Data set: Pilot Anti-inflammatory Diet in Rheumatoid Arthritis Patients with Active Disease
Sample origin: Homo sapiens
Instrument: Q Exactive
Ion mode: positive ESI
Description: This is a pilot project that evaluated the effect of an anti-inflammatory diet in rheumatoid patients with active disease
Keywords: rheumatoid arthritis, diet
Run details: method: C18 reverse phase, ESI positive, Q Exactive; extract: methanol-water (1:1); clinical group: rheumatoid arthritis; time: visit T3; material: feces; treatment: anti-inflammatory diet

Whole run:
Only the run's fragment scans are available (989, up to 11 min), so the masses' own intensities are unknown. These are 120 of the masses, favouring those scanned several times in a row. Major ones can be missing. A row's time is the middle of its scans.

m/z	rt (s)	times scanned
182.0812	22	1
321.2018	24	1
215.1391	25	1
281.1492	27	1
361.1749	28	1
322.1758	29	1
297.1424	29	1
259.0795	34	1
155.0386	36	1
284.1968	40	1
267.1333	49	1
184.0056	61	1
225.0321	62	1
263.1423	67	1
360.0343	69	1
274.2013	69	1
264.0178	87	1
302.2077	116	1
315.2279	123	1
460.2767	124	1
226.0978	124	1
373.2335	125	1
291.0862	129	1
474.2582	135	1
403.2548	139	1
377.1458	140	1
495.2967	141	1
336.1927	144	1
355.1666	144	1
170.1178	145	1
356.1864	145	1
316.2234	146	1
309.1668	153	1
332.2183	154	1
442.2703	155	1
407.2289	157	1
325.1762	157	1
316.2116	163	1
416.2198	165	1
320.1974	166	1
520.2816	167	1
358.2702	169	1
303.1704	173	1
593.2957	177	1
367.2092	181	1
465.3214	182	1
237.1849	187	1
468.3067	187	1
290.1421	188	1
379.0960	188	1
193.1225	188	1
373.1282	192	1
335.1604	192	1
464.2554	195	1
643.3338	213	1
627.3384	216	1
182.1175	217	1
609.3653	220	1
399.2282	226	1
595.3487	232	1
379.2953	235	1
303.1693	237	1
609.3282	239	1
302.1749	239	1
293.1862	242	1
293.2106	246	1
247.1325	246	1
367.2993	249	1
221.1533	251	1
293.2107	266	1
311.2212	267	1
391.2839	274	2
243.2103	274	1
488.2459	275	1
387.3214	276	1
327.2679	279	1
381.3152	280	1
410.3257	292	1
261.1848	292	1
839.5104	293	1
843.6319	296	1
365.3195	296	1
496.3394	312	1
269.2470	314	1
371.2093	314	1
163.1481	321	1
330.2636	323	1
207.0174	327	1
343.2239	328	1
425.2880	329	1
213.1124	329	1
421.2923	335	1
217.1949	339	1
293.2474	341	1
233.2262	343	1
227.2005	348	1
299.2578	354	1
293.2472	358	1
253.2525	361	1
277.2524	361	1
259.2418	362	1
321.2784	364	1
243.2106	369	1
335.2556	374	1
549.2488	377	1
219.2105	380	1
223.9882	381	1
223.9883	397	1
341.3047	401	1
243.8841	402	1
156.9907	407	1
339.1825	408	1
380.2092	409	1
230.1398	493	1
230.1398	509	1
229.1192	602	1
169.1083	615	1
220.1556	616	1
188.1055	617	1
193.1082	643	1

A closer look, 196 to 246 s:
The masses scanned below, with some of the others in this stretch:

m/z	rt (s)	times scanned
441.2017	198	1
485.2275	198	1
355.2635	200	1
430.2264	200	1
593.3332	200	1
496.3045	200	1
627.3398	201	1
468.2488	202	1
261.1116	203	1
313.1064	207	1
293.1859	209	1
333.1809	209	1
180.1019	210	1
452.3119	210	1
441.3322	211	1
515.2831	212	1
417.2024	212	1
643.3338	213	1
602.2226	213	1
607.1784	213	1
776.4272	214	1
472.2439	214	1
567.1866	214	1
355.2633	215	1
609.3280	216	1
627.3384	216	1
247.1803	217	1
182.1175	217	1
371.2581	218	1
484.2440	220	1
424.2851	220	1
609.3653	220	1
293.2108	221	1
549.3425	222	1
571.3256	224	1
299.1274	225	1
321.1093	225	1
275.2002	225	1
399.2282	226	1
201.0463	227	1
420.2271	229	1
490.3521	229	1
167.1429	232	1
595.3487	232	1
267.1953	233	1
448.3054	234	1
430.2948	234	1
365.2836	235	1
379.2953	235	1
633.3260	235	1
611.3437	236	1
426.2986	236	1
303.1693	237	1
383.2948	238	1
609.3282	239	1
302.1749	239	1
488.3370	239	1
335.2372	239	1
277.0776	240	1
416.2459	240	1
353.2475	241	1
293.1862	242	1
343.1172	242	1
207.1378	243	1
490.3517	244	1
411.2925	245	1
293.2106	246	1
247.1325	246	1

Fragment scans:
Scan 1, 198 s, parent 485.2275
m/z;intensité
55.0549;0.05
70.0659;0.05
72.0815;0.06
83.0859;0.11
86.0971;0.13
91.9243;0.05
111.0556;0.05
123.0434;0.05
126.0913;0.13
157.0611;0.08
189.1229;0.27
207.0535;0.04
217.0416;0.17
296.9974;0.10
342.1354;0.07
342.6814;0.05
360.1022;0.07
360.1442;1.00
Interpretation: Fragments with one fitting formula: 157.0611 C6H9N2O3+, 126.0913 C7H12NO+, 86.0971 C5H12N+, 83.0859 C6H11+, 72.0815 C4H10N+, 70.0659 C4H8N+.

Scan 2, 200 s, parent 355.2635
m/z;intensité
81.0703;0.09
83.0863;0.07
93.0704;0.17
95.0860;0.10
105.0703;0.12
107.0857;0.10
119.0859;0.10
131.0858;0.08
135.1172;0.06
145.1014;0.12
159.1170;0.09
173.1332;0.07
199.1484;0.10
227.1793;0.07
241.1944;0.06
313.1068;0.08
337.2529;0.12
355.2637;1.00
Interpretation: Precursor ion composition C24H35O2+; no structure assigned.
Peaks: 81.0703 C6H9+; 83.0863 C6H11+; 93.0704 C7H9+; 95.0860 C7H11+; 105.0703 C8H9+; 107.0857 C8H11+; 119.0859 C9H11+; 131.0858 C10H11+; 135.1172 C10H15+; 145.1014 C11H13+; 159.1170 C12H15+; 173.1332 C13H17+; 199.1484 C15H19+; 227.1793 C17H23+; 337.2529 C24H33O+; 355.2637 C24H35O2+ (precursor)

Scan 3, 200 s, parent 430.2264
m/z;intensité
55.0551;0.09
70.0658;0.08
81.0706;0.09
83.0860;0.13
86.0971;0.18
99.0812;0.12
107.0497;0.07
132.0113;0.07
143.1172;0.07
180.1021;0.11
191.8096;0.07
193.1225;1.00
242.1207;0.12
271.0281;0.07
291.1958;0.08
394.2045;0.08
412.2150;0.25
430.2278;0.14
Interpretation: Tentative formulas, best first: C21H36NO6S+ 0.41. Fragments with one fitting formula: 107.0497 C7H7O+, 99.0812 C6H11O+, 86.0971 C5H12N+, 83.0860 C6H11+, 81.0706 C6H9+, 70.0658 C4H8N+.

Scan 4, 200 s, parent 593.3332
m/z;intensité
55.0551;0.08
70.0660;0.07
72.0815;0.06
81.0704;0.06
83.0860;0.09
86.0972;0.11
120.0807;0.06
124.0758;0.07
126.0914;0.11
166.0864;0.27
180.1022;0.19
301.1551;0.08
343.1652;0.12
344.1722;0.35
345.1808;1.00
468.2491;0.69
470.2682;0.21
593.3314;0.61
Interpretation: [M+H]+ of C33H44N4O6; best candidate, uncertain: Urobilinogen, CCC1=C(C)C(Cc2[nH]c(Cc3[nH]c(CC4NC(=O)C(C)=C4CC)c(C)c3CCC(=O)O)c(CCC(=O)O)c2C)NC1=O. Estimated probability 0.53.
Peaks: 55.0551 C4H7+; 70.0660 C4H8N+; 72.0815 C4H10N+; 81.0704 C6H9+; 83.0860 C6H11+; 86.0972 C5H12N+; 120.0807 C8H10N+; 124.0758 C7H10NO+; 126.0914 C7H12NO+; 166.0864 C9H12NO2+; 180.1022 C10H14NO2+; 301.1551 C17H21N2O3+; 343.1652 C19H23N2O4+; 345.1808 C19H25N2O4+; 468.2491 C26H34N3O5+; 593.3314 C33H45N4O6+ (precursor)
Candidates for C33H44N4O6 [M+H]+, with the chance of each: Urobilinogen, CCC1=C(C)C(Cc2[nH]c(Cc3[nH]c(CC4NC(=O)C(C)=C4CC)c(C)c3CCC(=O)O)c(CCC(=O)O)c2C)NC1=O 0.53; not listed 0.47

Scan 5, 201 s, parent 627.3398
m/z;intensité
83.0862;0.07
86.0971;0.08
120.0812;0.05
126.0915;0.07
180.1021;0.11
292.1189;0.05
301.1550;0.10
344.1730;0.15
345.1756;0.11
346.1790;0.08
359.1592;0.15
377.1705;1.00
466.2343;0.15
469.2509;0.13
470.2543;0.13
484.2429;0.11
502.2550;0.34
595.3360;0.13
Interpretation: C33H47N4O8+; most likely C33H46N4O8 as [M+H]+. No structure assigned. Estimated probability 0.86.
Peaks: 83.0862 C6H11+; 86.0971 C5H12N+; 120.0812 C8H10N+; 126.0915 C7H12NO+; 180.1021 C10H14NO2+; 292.1189 C15H18NO5+; 301.1550 C17H21N2O3+; 344.1730 C19H24N2O4+•; 359.1592 C16H25NO8+•; 377.1705 C19H25N2O6+; 466.2343 C26H32N3O5+; 469.2509 C30H33N2O3+; 470.2543 C27H36NO6+; 502.2550 C26H36N3O7+

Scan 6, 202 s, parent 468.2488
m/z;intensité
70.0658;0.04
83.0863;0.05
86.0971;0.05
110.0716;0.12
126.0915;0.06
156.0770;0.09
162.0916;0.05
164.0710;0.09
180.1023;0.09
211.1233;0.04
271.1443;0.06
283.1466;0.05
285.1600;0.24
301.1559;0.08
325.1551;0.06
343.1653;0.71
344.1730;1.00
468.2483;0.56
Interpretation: Ion formula probably C26H34N3O5+. This spectrum alone may not be enough to confirm it. Estimated probability 0.70.
Peaks: 83.0863 C6H11+; 86.0971 C5H12N+; 110.0716 C5H8N3+; 126.0915 C7H12NO+; 156.0770 C6H10N3O2+; 162.0916 C10H12NO+; 164.0710 C9H10NO2+; 180.1023 C10H14NO2+; 211.1233 C14H15N2+; 271.1443 C16H19N2O2+; 285.1600 C17H21N2O2+; 301.1559 C17H21N2O3+; 325.1551 C19H21N2O3+; 343.1653 C19H23N2O4+; 344.1730 C19H24N2O4+•; 468.2483 C26H34N3O5+ (precursor)

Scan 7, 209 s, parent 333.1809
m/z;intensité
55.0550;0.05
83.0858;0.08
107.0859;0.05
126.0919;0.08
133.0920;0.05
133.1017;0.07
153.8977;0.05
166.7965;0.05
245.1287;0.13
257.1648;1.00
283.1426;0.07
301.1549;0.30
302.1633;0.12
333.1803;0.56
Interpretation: Ion formula probably C18H25N2O4+. Estimated probability 0.77.
Peaks: 55.0550 C4H7+; 83.0858 C6H11+; 107.0859 C8H11+; 126.0919 C7H12NO+; 133.1017 C10H13+; 245.1287 C14H17N2O2+; 257.1648 C16H21N2O+; 301.1549 C17H21N2O3+; 302.1633 C17H22N2O3+•; 333.1803 C18H25N2O4+ (precursor)

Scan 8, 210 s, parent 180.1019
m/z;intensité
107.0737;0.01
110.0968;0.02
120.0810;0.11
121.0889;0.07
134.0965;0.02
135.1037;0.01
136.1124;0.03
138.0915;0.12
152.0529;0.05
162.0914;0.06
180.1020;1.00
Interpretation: Composition C10H14NO2+; not identified further. Estimated probability 0.99.
Peaks: 110.0968 C7H12N+; 120.0810 C8H10N+; 121.0889 C8H11N+•; 134.0965 C9H12N+; 136.1124 C9H14N+; 138.0915 C8H12NO+; 162.0914 C10H12NO+; 180.1020 C10H14NO2+ (precursor)

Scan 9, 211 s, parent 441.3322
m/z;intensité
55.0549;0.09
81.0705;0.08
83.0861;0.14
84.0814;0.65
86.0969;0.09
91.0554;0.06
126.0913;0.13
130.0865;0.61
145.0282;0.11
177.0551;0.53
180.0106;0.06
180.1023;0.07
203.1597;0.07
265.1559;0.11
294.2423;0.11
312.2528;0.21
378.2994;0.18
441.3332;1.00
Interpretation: Ion formula probably C24H45N2O5+. This scan alone may not settle the call. Estimated probability 0.72.
Peaks: 55.0549 C4H7+; 81.0705 C6H9+; 83.0861 C6H11+; 84.0814 C5H10N+; 86.0969 C5H12N+; 91.0554 C7H7+; 126.0913 C7H12NO+; 130.0865 C6H12NO2+; 145.0282 C9H5O2+; 177.0551 C10H9O3+; 180.1023 C10H14NO2+; 294.2423 C18H32NO2+; 312.2528 C18H34NO3+; 441.3332 C24H45N2O5+ (precursor)

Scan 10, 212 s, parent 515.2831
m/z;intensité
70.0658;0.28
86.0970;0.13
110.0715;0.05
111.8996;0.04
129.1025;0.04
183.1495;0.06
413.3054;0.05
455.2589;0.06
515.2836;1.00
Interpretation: Fragments with one fitting formula: 129.1025 C6H13N2O+, 110.0715 C5H8N3+, 86.0970 C5H12N+, 70.0658 C4H8N+.

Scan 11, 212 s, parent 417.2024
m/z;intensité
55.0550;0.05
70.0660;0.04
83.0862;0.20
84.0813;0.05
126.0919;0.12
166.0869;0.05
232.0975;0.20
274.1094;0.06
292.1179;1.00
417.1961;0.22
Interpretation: Tentative formulas, best first: C22H29N2O6+ 0.36. Fragments with one fitting formula: 166.0869 C9H12NO2+, 126.0919 C7H12NO+, 84.0813 C5H10N+, 83.0862 C6H11+, 55.0550 C4H7+.

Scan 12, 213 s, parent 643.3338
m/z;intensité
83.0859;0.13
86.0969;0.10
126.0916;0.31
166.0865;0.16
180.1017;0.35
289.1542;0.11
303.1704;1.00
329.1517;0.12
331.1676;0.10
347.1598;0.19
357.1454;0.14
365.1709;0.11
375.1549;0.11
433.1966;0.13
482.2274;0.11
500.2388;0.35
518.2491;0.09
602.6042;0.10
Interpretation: C33H47N4O9+; most likely C33H46N4O9 as [M+H]+. No structure assigned. Estimated probability 0.79.
Peaks: 83.0859 C6H11+; 86.0969 C5H12N+; 126.0916 C7H12NO+; 166.0865 C9H12NO2+; 180.1017 C10H14NO2+; 289.1542 C16H21N2O3+; 303.1704 C17H23N2O3+; 329.1517 C21H19N3O+•; 331.1676 C21H21N3O+•; 347.1598 C18H23N2O5+; 357.1454 C19H21N2O5+; 365.1709 C18H25N2O6+; 375.1549 C19H23N2O6+; 433.1966 C22H29N2O7+; 482.2274 C23H34N2O9+•; 500.2388 C26H34N3O7+; 518.2491 C26H36N3O8+

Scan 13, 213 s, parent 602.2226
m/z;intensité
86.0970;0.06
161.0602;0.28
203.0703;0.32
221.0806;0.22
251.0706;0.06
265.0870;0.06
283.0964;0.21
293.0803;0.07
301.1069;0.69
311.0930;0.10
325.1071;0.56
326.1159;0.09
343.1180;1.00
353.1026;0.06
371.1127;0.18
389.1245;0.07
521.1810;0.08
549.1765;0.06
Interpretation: C30H36NO12+; most likely C30H32O12 as [M+NH4]+. No structure assigned. Estimated probability 0.85.
Peaks: 161.0602 C10H9O2+; 203.0703 C12H11O3+; 221.0806 C12H13O4+; 251.0706 C16H11O3+; 265.0870 C17H13O3+; 283.0964 C17H15O4+; 293.0803 C18H13O4+; 301.1069 C17H17O5+; 311.0930 C18H15O5+; 325.1071 C19H17O5+; 343.1180 C19H19O6+; 353.1026 C20H17O6+; 371.1127 C20H19O7+; 389.1245 C20H21O8+; 521.1810 C29H29O9+; 549.1765 C30H29O10+

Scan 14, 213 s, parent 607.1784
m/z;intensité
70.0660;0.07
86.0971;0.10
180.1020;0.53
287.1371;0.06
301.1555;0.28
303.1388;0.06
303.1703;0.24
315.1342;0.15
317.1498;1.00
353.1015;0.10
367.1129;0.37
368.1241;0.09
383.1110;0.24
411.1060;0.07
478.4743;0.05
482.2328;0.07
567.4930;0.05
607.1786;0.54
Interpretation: Elutes with scan 13, and the two masses fit one molecule, C30H32O12, as [M+NH4]+ there and [M+Na]+ here. The ion is then C30H32NaO12+.

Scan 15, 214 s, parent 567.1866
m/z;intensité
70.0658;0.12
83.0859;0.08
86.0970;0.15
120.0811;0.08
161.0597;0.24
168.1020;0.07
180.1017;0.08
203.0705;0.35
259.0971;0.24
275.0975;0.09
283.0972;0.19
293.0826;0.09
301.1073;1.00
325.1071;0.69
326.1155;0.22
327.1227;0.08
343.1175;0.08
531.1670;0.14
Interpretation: Appears at about the same time as scan 13, and the two masses fit one molecule, C30H32O12, as [M+NH4]+ there and [M+H-H2O]+ here. Going by this scan only: Losses from the precursor: 2 H2O to 531.1670. Fragments with one fitting formula: 120.0811 C8H10N+, 86.0970 C5H12N+, 83.0859 C6H11+, 70.0658 C4H8N+.

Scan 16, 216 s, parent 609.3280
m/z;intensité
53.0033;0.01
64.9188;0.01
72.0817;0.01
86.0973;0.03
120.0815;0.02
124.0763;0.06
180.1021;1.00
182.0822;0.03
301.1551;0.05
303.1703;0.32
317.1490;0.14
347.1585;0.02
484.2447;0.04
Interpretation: C33H45N4O7+; most likely C33H44N4O7 as [M+H]+. No structure assigned. Estimated probability 0.85.
Peaks: 124.0763 C7H10NO+; 180.1021 C10H14NO2+; 301.1551 C17H21N2O3+; 303.1703 C17H23N2O3+; 317.1490 C17H21N2O4+

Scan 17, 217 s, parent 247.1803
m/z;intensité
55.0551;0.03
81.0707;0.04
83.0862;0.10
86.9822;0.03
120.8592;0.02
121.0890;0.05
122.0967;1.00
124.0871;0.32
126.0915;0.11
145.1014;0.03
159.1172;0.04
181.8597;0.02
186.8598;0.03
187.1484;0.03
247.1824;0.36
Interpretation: Ion formula probably C15H23N2O+. Estimated probability 0.74.
Peaks: 81.0707 C6H9+; 83.0862 C6H11+; 122.0967 C8H12N+; 126.0915 C7H12NO+; 247.1824 C15H23N2O+ (precursor)

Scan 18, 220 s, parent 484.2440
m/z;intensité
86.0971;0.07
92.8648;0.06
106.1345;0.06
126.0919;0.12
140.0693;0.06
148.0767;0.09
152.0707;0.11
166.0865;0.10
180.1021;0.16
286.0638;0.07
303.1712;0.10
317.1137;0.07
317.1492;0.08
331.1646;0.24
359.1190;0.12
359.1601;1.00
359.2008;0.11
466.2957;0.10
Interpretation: Ion formula probably C26H34N3O6+. Estimated probability 0.77.
Peaks: 86.0971 C5H12N+; 126.0919 C7H12NO+; 148.0767 C9H10NO+; 152.0707 C8H10NO2+; 166.0865 C9H12NO2+; 180.1021 C10H14NO2+; 303.1712 C17H23N2O3+; 317.1137 C16H17N2O5+; 317.1492 C17H21N2O4+; 331.1646 C18H23N2O4+; 359.1601 C19H23N2O5+; 359.2008 C25H27O2+

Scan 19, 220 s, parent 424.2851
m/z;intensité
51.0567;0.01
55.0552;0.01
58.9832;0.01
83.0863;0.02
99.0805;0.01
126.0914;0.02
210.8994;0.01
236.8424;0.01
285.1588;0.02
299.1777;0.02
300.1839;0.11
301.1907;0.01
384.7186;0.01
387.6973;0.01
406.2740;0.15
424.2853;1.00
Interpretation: Fragments with one fitting formula: 126.0914 C7H12NO+, 99.0805 C6H11O+, 83.0863 C6H11+.

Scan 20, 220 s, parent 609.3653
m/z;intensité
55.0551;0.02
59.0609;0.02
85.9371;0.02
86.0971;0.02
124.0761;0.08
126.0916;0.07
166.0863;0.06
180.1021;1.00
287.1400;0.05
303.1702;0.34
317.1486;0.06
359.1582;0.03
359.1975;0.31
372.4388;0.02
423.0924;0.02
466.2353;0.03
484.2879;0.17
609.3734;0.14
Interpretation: Ion formula probably C34H49N4O6+. This scan alone may not settle the call. Estimated probability 0.71.
Peaks: 124.0761 C7H10NO+; 126.0916 C7H12NO+; 166.0863 C9H12NO2+; 180.1021 C10H14NO2+; 287.1400 C16H19N2O3+; 303.1702 C17H23N2O3+; 359.1975 C20H27N2O4+
Candidates for C34H48N4O6 [M+H]+, with the chance of each: CCC1C(=O)NC(C(C)C2=NC(=Cc3[nH]c(CC4NC(=O)C(C)C4CC)c(C)c3CCC(=O)O)C(CCC(=O)O)=C2C)C1C 0.10; not listed 0.90

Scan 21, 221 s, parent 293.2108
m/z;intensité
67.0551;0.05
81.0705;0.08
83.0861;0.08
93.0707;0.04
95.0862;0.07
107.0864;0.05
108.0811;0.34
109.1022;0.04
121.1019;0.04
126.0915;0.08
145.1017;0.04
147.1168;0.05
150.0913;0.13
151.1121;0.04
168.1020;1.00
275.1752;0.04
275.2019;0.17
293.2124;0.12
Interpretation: Composition C18H29O3+; not identified further. Some main peaks are unassigned, so the spectrum may be mixed.

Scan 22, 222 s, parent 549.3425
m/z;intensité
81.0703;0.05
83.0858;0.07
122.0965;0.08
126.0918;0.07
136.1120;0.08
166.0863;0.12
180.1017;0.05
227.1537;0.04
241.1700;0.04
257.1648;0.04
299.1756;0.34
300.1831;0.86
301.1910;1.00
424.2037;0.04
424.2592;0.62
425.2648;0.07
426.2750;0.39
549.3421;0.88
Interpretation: C32H45N4O4+; most likely C32H44N4O4 as [M+H]+. No structure assigned. Estimated probability 0.73. Class: Tetrapyrroles and derivatives.
Peaks: 81.0703 C6H9+; 83.0858 C6H11+; 122.0965 C8H12N+; 126.0918 C7H12NO+; 136.1120 C9H14N+; 166.0863 C9H12NO2+; 180.1017 C10H14NO2+; 241.1700 C16H21N2+; 299.1756 C18H23N2O2+; 300.1831 C18H24N2O2+•; 301.1910 C18H25N2O2+; 424.2592 C25H34N3O3+; 426.2750 C25H36N3O3+; 549.3421 C32H45N4O4+ (precursor)

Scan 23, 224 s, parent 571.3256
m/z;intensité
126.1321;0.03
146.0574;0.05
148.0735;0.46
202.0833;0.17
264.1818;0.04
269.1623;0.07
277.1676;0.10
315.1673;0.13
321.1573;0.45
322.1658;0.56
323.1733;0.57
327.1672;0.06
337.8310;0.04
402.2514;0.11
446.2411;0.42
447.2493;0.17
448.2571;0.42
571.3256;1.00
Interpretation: Appears at about the same time as scan 22, and the two masses fit one molecule, C32H44N4O4, as [M+H]+ there and [M+Na]+ here. That would make the ion C32H44N4NaO4+.
Peaks: 146.0574 C7H9NNaO+; 148.0735 C7H11NNaO+; 315.1673 C16H24N2NaO3+; 322.1658 C18H23N2NaO2+•; 327.1672 C17H24N2NaO3+; 402.2514 C24H33N3NaO+; 446.2411 C25H33N3NaO3+; 447.2493 C25H34N3NaO3+•; 448.2571 C25H35N3NaO3+; 571.3256 C32H44N4NaO4+ (precursor)

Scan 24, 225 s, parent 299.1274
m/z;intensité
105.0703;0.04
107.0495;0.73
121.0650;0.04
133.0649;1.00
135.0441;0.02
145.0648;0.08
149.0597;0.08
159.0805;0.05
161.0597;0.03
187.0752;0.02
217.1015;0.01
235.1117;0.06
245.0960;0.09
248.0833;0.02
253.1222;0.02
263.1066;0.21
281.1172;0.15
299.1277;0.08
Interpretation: [M+H]+ of Enterolactone (C18H18O4); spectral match. O=C1OCC(Cc2cccc(O)c2)C1Cc1cccc(O)c1 A positional isomer or stereoisomer could give the same spectrum.
Peaks: 105.0703 C8H9+; 107.0495 C7H7O+ (*Cc1cccc(O)c1); 121.0650 C8H9O+; 133.0649 C9H9O+; 135.0441 C8H7O2+; 145.0648 C10H9O+; 149.0597 C9H9O2+; 159.0805 C11H11O+; 161.0597 C10H9O2+; 187.0752 C12H11O2+; 217.1015 C17H13+; 235.1117 C17H15O+; 245.0960 C18H13O+; 253.1222 C17H17O2+; 263.1066 C18H15O2+; 281.1172 C18H17O3+; 299.1277 C18H19O4+ (precursor)

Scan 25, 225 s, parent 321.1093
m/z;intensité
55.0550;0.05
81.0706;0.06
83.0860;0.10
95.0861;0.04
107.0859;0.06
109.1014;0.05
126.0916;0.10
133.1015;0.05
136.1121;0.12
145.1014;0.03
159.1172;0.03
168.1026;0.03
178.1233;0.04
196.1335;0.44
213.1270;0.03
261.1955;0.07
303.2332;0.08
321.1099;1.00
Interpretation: Comes out with scan 24, and together they fit one molecule, C18H18O4, as [M+H]+ there and [M+Na]+ here. So this ion is probably C18H18NaO4+.

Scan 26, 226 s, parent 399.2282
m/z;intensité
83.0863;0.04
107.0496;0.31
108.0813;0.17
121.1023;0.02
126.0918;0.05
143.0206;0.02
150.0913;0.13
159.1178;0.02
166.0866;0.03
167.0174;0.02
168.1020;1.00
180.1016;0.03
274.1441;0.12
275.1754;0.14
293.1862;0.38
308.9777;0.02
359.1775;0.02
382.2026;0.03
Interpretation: C23H31N2O4+; most likely C23H30N2O4 as [M+H]+. No structure assigned. Estimated probability 0.84.
Peaks: 107.0496 C7H7O+; 108.0813 C7H10N+; 126.0918 C7H12NO+; 150.0913 C9H12NO+; 168.1020 C9H14NO2+; 274.1441 C16H20NO3+; 275.1754 C16H23N2O2+; 293.1862 C16H25N2O3+

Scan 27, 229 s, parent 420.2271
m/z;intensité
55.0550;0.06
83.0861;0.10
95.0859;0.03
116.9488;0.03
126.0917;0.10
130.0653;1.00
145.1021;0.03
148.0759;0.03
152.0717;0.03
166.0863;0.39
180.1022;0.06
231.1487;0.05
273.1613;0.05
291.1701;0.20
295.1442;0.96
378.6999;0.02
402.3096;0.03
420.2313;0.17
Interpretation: Tentative formulas, best first: C25H30N3O3+ 0.19. Fragments with one fitting formula: 130.0653 C9H8N+, 126.0917 C7H12NO+, 83.0861 C6H11+.

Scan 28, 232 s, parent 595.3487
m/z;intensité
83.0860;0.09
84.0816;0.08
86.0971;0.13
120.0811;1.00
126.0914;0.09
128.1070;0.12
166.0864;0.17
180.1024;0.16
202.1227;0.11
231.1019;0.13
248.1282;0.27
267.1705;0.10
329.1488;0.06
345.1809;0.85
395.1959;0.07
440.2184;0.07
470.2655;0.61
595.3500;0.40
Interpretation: C33H47N4O6+; most likely C33H46N4O6 as [M+H]+. No structure assigned. Estimated probability 0.73.
Peaks: 83.0860 C6H11+; 84.0816 C5H10N+; 86.0971 C5H12N+; 120.0811 C8H10N+; 126.0914 C7H12NO+; 128.1070 C7H14NO+; 166.0864 C9H12NO2+; 180.1024 C10H14NO2+; 202.1227 C13H16NO+; 231.1019 C14H15O3+; 248.1282 C14H18NO3+; 267.1705 C14H23N2O3+; 345.1809 C19H25N2O4+; 395.1959 C23H27N2O4+; 440.2184 C24H30N3O5+; 470.2655 C26H36N3O5+; 595.3500 C33H47N4O6+ (precursor)

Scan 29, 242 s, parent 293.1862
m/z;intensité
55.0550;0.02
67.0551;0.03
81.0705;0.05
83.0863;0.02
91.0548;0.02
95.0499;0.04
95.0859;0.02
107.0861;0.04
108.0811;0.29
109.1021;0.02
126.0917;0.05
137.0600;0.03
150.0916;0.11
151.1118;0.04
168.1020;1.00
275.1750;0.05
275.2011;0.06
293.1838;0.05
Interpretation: Composition C16H25N2O3+; not identified further. Estimated probability 0.98.
Peaks: 81.0705 C6H9+; 95.0499 C6H7O+; 107.0861 C8H11+; 108.0811 C7H10N+; 126.0917 C7H12NO+; 150.0916 C9H12NO+; 168.1020 C9H14NO2+; 275.1750 C16H23N2O2+; 293.1838 C16H25N2O3+ (precursor)

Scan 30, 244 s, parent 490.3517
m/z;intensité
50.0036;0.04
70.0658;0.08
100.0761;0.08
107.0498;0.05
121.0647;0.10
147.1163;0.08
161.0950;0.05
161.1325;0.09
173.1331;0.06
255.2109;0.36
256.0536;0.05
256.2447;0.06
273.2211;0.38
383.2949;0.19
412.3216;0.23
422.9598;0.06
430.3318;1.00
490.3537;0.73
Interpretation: C29H48NO5+; most likely C29H47NO5 as [M+H]+. No structure assigned. Estimated probability 0.91.
Peaks: 70.0658 C4H8N+; 100.0761 C5H10NO+; 107.0498 C7H7O+; 121.0647 C8H9O+; 147.1163 C11H15+; 161.1325 C12H17+; 173.1331 C13H17+; 255.2109 C19H27+; 273.2211 C19H29O+; 383.2949 C26H39O2+; 412.3216 C27H42NO2+; 430.3318 C27H44NO3+; 490.3537 C29H48NO5+ (precursor)
Candidates for C29H47NO5 [M+H]+, with the chance of each: CC(=O)OC1CC(CO)CNC12OC1CC3C4CCC5CC(O)CCC5(C)C4CCC3(C)C1C2C (in silico) 0.17; not listed 0.83

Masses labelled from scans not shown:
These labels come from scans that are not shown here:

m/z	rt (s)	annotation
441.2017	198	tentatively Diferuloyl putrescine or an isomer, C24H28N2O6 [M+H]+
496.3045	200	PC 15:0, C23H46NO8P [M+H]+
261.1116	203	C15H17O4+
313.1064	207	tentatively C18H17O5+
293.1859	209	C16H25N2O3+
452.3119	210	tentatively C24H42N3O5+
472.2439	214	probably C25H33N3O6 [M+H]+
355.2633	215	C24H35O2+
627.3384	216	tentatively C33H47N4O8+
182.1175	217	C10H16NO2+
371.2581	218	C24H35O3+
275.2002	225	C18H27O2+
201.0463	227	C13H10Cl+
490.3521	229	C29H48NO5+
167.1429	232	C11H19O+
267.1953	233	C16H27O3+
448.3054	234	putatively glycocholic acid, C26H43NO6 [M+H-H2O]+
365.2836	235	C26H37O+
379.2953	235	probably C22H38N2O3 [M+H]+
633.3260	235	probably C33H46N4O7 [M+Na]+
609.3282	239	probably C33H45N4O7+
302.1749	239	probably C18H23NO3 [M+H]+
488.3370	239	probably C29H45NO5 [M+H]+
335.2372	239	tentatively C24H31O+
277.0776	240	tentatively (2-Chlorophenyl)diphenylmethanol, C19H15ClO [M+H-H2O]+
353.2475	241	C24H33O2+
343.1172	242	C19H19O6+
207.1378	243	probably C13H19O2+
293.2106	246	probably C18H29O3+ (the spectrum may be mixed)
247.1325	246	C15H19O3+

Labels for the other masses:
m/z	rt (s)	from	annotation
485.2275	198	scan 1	no label
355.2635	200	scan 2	C24H35O2+
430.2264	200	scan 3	no label
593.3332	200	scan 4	tentatively Urobilinogen, C33H44N4O6 [M+H]+
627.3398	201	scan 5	probably C33H46N4O8 [M+H]+
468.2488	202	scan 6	tentatively C26H34N3O5+
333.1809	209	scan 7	tentatively C18H25N2O4+
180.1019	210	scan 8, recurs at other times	C10H14NO2+ (perhaps background, or a peak's tail)
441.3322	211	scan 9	tentatively C24H45N2O5+
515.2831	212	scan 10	no label
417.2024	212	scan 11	no label
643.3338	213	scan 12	probably C33H46N4O9 [M+H]+
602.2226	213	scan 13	probably C30H32O12 [M+NH4]+
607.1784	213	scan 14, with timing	probably [M+Na]+ of the molecule that gives 602.2226 (C30H32O12)
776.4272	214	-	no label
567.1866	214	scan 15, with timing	probably [M+H-H2O]+ of the molecule that gives 602.2226 (C30H32O12)
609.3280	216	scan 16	probably C33H44N4O7 [M+H]+
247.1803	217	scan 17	tentatively C15H23N2O+
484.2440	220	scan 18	tentatively C26H34N3O6+
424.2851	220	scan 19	no label
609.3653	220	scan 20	tentatively C34H49N4O6+
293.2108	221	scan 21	probably C18H29O3+ (the spectrum may be mixed)
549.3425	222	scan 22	probably C32H44N4O4 [M+H]+
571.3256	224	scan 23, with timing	probably [M+Na]+ of the molecule that gives 549.3425 (C32H44N4O4)
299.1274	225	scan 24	putatively Enterolactone, C18H18O4 [M+H]+
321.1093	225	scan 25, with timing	probably [M+Na]+ of the molecule that gives 299.1274 (putatively Enterolactone)
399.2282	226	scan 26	probably C23H30N2O4 [M+H]+
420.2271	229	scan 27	no label
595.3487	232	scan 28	probably C33H46N4O6 [M+H]+
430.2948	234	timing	probably [M+H-2H2O]+ of the molecule that gives 448.3054 (putatively glycocholic acid)
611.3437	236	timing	probably [M+H]+ of the molecule that gives 633.3260 (C33H46N4O7)
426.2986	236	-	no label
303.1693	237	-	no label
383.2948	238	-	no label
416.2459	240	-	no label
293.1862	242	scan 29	C16H25N2O3+
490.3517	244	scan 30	probably C29H47NO5 [M+H]+
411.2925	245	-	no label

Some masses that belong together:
- At 213 s, 3 masses probably come from one molecule, C30H32O12: 602.2226 [M+NH4]+, 607.1784 [M+Na]+ and 567.1866 [M+H-H2O]+.
- At 222 s, 2 masses probably come from one molecule, C32H44N4O4: 549.3425 [M+H]+ and 571.3256 [M+Na]+.
- At 225 s, 2 masses probably come from one molecule, putatively Enterolactone (C18H18O4): 299.1274 [M+H]+ and 321.1093 [M+Na]+.
- At 234 s, 2 masses probably come from one molecule, putatively glycocholic acid (C26H43NO6): 448.3054 [M+H-H2O]+ and 430.2948 [M+H-2H2O]+.
- At 235 s, 2 masses probably come from one molecule, C33H46N4O7: 633.3260 [M+Na]+ and 611.3437 [M+H]+.